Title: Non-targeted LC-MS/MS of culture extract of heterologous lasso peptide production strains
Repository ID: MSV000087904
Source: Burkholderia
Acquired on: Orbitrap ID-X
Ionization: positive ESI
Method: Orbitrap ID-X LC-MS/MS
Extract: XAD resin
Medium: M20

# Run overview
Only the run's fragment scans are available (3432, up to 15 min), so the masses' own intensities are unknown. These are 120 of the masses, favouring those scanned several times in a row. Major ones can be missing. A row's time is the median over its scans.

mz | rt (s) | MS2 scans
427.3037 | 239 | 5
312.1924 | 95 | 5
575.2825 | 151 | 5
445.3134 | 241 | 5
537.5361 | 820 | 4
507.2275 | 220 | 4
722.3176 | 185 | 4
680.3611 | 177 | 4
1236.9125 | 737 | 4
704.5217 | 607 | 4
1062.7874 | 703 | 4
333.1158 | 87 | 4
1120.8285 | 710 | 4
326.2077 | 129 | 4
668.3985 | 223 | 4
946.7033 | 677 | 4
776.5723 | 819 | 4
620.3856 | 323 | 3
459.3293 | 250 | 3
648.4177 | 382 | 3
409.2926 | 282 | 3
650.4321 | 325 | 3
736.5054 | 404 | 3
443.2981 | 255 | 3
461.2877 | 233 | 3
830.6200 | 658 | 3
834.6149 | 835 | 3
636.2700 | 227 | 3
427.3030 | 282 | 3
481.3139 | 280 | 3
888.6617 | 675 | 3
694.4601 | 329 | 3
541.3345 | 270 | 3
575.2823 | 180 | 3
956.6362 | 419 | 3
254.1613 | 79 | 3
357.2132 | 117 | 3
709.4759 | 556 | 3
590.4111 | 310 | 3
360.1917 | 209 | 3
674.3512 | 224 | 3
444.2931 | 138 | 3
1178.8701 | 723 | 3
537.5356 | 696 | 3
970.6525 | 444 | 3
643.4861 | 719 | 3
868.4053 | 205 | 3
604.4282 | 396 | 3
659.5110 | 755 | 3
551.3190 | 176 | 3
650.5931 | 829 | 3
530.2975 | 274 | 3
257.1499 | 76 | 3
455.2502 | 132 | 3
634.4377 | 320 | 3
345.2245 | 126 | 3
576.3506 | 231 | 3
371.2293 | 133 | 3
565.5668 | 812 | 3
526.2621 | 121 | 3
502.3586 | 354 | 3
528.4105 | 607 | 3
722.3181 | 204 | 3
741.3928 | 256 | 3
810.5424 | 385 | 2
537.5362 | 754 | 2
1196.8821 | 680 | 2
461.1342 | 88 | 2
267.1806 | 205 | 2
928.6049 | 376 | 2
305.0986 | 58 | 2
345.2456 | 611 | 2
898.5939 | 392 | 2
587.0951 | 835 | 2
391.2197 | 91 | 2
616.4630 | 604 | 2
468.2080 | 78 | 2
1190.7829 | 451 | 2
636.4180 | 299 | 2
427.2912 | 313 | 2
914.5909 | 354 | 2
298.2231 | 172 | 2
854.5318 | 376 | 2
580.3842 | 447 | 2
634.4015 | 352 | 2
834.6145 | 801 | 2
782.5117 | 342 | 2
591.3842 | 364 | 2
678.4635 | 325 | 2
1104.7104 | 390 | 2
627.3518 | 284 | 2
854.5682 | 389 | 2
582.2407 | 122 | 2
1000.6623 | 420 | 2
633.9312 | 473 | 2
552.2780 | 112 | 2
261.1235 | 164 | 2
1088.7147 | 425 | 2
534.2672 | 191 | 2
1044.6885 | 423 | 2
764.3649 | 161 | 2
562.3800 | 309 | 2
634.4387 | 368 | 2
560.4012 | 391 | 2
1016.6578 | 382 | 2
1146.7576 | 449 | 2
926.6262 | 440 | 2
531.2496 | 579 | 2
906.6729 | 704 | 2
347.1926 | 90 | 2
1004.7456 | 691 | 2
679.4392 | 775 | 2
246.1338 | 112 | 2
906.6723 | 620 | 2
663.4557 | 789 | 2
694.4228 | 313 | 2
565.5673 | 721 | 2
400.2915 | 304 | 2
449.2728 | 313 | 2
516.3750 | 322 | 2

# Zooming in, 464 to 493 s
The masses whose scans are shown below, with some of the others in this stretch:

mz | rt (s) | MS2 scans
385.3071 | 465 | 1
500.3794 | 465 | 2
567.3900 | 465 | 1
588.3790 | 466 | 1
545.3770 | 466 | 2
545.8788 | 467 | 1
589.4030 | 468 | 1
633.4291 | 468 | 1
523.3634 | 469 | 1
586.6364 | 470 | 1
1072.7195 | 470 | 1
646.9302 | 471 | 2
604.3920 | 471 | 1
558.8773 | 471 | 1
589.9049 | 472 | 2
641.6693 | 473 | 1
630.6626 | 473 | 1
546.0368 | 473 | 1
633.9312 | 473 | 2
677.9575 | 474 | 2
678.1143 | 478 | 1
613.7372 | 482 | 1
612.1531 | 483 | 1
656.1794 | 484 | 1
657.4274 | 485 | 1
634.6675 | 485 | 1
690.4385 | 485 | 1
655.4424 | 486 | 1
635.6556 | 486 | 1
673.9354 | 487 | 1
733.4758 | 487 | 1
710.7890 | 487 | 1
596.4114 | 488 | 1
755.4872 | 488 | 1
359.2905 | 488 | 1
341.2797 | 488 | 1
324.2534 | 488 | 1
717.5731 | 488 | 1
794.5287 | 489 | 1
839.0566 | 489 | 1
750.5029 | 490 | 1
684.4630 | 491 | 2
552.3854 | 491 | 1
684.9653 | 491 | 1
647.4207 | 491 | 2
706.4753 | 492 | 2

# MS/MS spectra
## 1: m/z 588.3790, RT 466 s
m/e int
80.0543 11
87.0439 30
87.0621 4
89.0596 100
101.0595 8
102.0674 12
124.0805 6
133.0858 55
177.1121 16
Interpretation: Ranked ion formulas (unconfirmed): C27H58NO10S+ 0.82. If C27H58NO10S+: fragment formulas: 177.1121 C8H17O4+, 101.0595 C5H9O2+, 89.0596 C4H9O2+, 87.0439 C4H7O2+.

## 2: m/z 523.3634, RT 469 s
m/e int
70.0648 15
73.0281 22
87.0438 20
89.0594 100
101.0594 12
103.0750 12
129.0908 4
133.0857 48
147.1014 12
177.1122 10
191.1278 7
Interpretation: Low-mass fragments fit 147.1014 C7H15O3+, 89.0594 C4H9O2+, 87.0438 C4H7O2+, 73.0281 C3H5O2+, 70.0648 C4H8N+.

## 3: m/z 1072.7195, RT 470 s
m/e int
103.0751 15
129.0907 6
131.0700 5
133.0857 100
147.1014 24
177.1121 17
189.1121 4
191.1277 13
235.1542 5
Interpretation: Low-mass fragments fit 147.1014 C7H15O3+.

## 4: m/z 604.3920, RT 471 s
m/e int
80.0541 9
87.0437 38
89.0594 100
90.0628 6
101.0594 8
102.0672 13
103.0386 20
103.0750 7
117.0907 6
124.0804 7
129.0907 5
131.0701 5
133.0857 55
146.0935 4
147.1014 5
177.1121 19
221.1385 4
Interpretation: Ion C27H58NO13+, likely [M+NH4]+ of C27H54O13; structure open. Estimated probability 0.94.
Structure candidates for C27H54O13 [M+NH4]+, most likely first: COCCOCCOCCOCCOCCOCCOCCOCCOCCOCCOCC(=O)OC(C)(C)C (0.10); not listed (0.90)
Annotated peaks: 221.1385 C10H21O5+; 177.1121 C8H17O4+; 147.1014 C7H15O3+; 131.0701 C6H11O3+; 129.0907 C7H13O2+; 117.0907 C6H13O2+; 103.0750 C5H11O2+; 103.0386 C4H7O3+; 101.0594 C5H9O2+; 89.0594 C4H9O2+; 87.0437 C4H7O2+

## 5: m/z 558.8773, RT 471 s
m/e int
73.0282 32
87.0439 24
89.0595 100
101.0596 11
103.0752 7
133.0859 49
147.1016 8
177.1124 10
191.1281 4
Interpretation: Low-mass fragments fit 147.1016 C7H15O3+, 103.0752 C5H11O2+, 101.0596 C5H9O2+, 89.0595 C4H9O2+, 87.0439 C4H7O2+, 73.0282 C3H5O2+.

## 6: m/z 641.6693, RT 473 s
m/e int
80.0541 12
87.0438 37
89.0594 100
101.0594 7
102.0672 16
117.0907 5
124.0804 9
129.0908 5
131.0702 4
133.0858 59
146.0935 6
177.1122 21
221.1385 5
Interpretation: Low-mass fragments fit 89.0594 C4H9O2+, 87.0438 C4H7O2+.

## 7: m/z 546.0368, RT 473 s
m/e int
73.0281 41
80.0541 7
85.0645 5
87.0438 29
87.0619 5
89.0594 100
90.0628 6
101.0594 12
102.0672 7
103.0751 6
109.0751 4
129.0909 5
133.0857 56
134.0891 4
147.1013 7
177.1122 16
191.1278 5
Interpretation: Low-mass fragments fit 129.0909 C7H13O2+, 89.0594 C4H9O2+, 87.0438 C4H7O2+, 73.0281 C3H5O2+.

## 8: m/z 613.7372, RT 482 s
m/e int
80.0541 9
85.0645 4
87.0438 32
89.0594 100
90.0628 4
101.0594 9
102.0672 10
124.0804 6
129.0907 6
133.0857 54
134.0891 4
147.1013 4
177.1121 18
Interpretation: Low-mass fragments fit 89.0594 C4H9O2+, 87.0438 C4H7O2+.

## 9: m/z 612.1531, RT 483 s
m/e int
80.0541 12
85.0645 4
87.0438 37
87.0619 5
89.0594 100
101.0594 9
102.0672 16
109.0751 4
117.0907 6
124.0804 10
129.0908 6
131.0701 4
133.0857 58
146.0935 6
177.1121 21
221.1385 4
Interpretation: Low-mass fragments fit 129.0908 C7H13O2+, 89.0594 C4H9O2+, 87.0438 C4H7O2+.

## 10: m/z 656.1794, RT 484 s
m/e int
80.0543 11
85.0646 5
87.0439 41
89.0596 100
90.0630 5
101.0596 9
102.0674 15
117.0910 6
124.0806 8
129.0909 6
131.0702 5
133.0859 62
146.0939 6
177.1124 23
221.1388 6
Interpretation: Low-mass fragments fit 129.0909 C7H13O2+, 117.0910 C6H13O2+, 101.0596 C5H9O2+, 89.0596 C4H9O2+, 87.0439 C4H7O2+.

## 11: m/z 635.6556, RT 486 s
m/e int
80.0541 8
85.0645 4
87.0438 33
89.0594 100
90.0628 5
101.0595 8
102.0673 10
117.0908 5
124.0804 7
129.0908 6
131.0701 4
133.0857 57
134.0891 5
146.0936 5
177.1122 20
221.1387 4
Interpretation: Low-mass fragments fit 129.0908 C7H13O2+, 89.0594 C4H9O2+, 87.0438 C4H7O2+.

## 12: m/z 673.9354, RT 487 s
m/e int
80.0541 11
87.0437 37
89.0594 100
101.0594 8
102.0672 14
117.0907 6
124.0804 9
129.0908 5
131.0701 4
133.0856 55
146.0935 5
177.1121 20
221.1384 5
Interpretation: Low-mass fragments fit 89.0594 C4H9O2+, 87.0437 C4H7O2+.

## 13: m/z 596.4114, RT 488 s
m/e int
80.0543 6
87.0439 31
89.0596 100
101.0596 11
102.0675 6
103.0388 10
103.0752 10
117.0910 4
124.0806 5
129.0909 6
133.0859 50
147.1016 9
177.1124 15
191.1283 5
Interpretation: Low-mass fragments fit 147.1016 C7H15O3+, 129.0909 C7H13O2+, 103.0752 C5H11O2+, 103.0388 C4H7O3+, 101.0596 C5H9O2+, 89.0596 C4H9O2+, 87.0439 C4H7O2+.

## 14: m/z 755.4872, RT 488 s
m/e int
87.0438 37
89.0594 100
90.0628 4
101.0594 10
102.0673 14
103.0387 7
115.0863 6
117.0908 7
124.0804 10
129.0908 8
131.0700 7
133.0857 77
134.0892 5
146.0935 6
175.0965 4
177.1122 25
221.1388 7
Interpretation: Low-mass fragments fit 115.0863 C5H11N2O+, 103.0387 C4H7O3+, 89.0594 C4H9O2+, 87.0438 C4H7O2+.

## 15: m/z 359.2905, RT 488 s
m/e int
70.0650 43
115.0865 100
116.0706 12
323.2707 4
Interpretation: [M+H]+ of C19H38N2O4; probably 3-hydroxytetradecanoyl ornithine, CCCCCCCCCCCC(O)CC(=O)NC(CCCN)C(=O)O or a near isomer. Estimated probability 0.83. Class: Carboxylic acids and derivatives.
Annotated peaks: 323.2707 C19H35N2O2+ loss of 2 H2O; 116.0706 C5H10NO2+; 115.0865 C5H11N2O+; 70.0650 C4H8N+

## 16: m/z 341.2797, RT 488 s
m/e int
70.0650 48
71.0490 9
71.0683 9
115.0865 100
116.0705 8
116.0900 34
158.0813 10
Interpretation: Comes out with scan 15, and together they fit one molecule, C19H38N2O4, as [M+H]+ there and [M+H-H2O]+ here. That would make the ion C19H37N2O3+.
Annotated peaks: 158.0813 C7H12NO3+ loss of C12H25N; 116.0705 C5H10NO2+; 115.0865 C5H11N2O+; 71.0490 C4H7O+; 70.0650 C4H8N+

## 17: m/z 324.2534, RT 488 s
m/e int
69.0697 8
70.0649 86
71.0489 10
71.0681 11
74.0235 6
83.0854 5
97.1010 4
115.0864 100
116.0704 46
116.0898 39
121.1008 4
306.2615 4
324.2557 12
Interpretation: Composition C19H34NO3+; not identified further. This ion alone may not settle the call.

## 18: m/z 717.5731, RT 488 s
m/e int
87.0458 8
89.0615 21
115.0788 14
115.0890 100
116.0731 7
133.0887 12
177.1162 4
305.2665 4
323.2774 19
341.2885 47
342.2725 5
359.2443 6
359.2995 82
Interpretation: Appears at about the same time as scan 15, and the two masses fit one molecule, C19H38N2O4, as [M+H]+ there and [2M+H]+ here. So this ion is probably C38H77N4O8+.

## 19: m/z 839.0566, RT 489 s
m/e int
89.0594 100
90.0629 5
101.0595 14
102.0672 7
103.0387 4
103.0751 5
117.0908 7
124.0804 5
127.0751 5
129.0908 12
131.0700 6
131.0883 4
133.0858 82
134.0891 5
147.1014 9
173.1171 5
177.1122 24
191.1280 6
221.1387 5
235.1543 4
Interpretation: Low-mass fragments fit 173.1171 C9H17O3+, 147.1014 C7H15O3+, 131.0700 C6H11O3+, 129.0908 C7H13O2+, 117.0908 C6H13O2+, 89.0594 C4H9O2+.

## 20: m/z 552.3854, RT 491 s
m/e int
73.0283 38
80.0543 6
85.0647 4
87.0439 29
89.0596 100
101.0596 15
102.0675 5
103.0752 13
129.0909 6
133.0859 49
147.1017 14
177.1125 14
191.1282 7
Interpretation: Low-mass fragments fit 147.1017 C7H15O3+, 129.0909 C7H13O2+, 103.0752 C5H11O2+, 101.0596 C5H9O2+, 89.0596 C4H9O2+, 87.0439 C4H7O2+, 73.0283 C3H5O2+.

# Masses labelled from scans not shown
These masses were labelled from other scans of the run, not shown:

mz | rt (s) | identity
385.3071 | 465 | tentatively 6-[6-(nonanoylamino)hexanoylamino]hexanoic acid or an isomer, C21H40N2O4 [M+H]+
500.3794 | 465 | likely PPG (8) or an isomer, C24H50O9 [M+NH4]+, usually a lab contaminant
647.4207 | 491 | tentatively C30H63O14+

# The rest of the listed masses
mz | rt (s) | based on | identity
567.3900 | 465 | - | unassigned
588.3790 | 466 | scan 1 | unassigned
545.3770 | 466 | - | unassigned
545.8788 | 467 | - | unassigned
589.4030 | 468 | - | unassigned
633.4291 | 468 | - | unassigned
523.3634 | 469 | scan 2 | unassigned
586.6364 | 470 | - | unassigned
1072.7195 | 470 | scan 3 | unassigned
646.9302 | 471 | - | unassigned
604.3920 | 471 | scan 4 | probably C27H54O13 [M+NH4]+
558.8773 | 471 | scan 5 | unassigned
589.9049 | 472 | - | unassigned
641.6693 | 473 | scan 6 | unassigned
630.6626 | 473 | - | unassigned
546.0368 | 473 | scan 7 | unassigned
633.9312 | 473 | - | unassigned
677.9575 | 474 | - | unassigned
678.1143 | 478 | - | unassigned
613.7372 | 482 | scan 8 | unassigned
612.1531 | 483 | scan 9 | unassigned
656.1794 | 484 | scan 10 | unassigned
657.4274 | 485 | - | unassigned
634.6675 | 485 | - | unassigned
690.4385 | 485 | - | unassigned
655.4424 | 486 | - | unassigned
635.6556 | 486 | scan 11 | unassigned
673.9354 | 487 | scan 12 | unassigned
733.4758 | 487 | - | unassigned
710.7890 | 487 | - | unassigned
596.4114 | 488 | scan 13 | unassigned
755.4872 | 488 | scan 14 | unassigned
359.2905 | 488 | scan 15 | likely 3-hydroxytetradecanoyl ornithine or an isomer, C19H38N2O4 [M+H]+
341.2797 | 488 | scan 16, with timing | probably [M+H-H2O]+ of the molecule that gives 359.2905 (likely 3-hydroxytetradecanoyl ornithine or an isomer)
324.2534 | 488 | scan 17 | probably C19H34NO3+
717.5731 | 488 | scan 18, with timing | probably [2M+H]+ of the molecule that gives 359.2905 (likely 3-hydroxytetradecanoyl ornithine or an isomer)
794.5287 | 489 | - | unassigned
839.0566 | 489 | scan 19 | unassigned
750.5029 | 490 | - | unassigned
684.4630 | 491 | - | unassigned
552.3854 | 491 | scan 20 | unassigned
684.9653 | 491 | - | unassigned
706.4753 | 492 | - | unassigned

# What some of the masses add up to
- At 488 s, 3 masses probably come from one molecule, likely 3-hydroxytetradecanoyl ornithine or an isomer (C19H38N2O4): 359.2905 [M+H]+, 341.2797 [M+H-H2O]+ and 717.5731 [2M+H]+.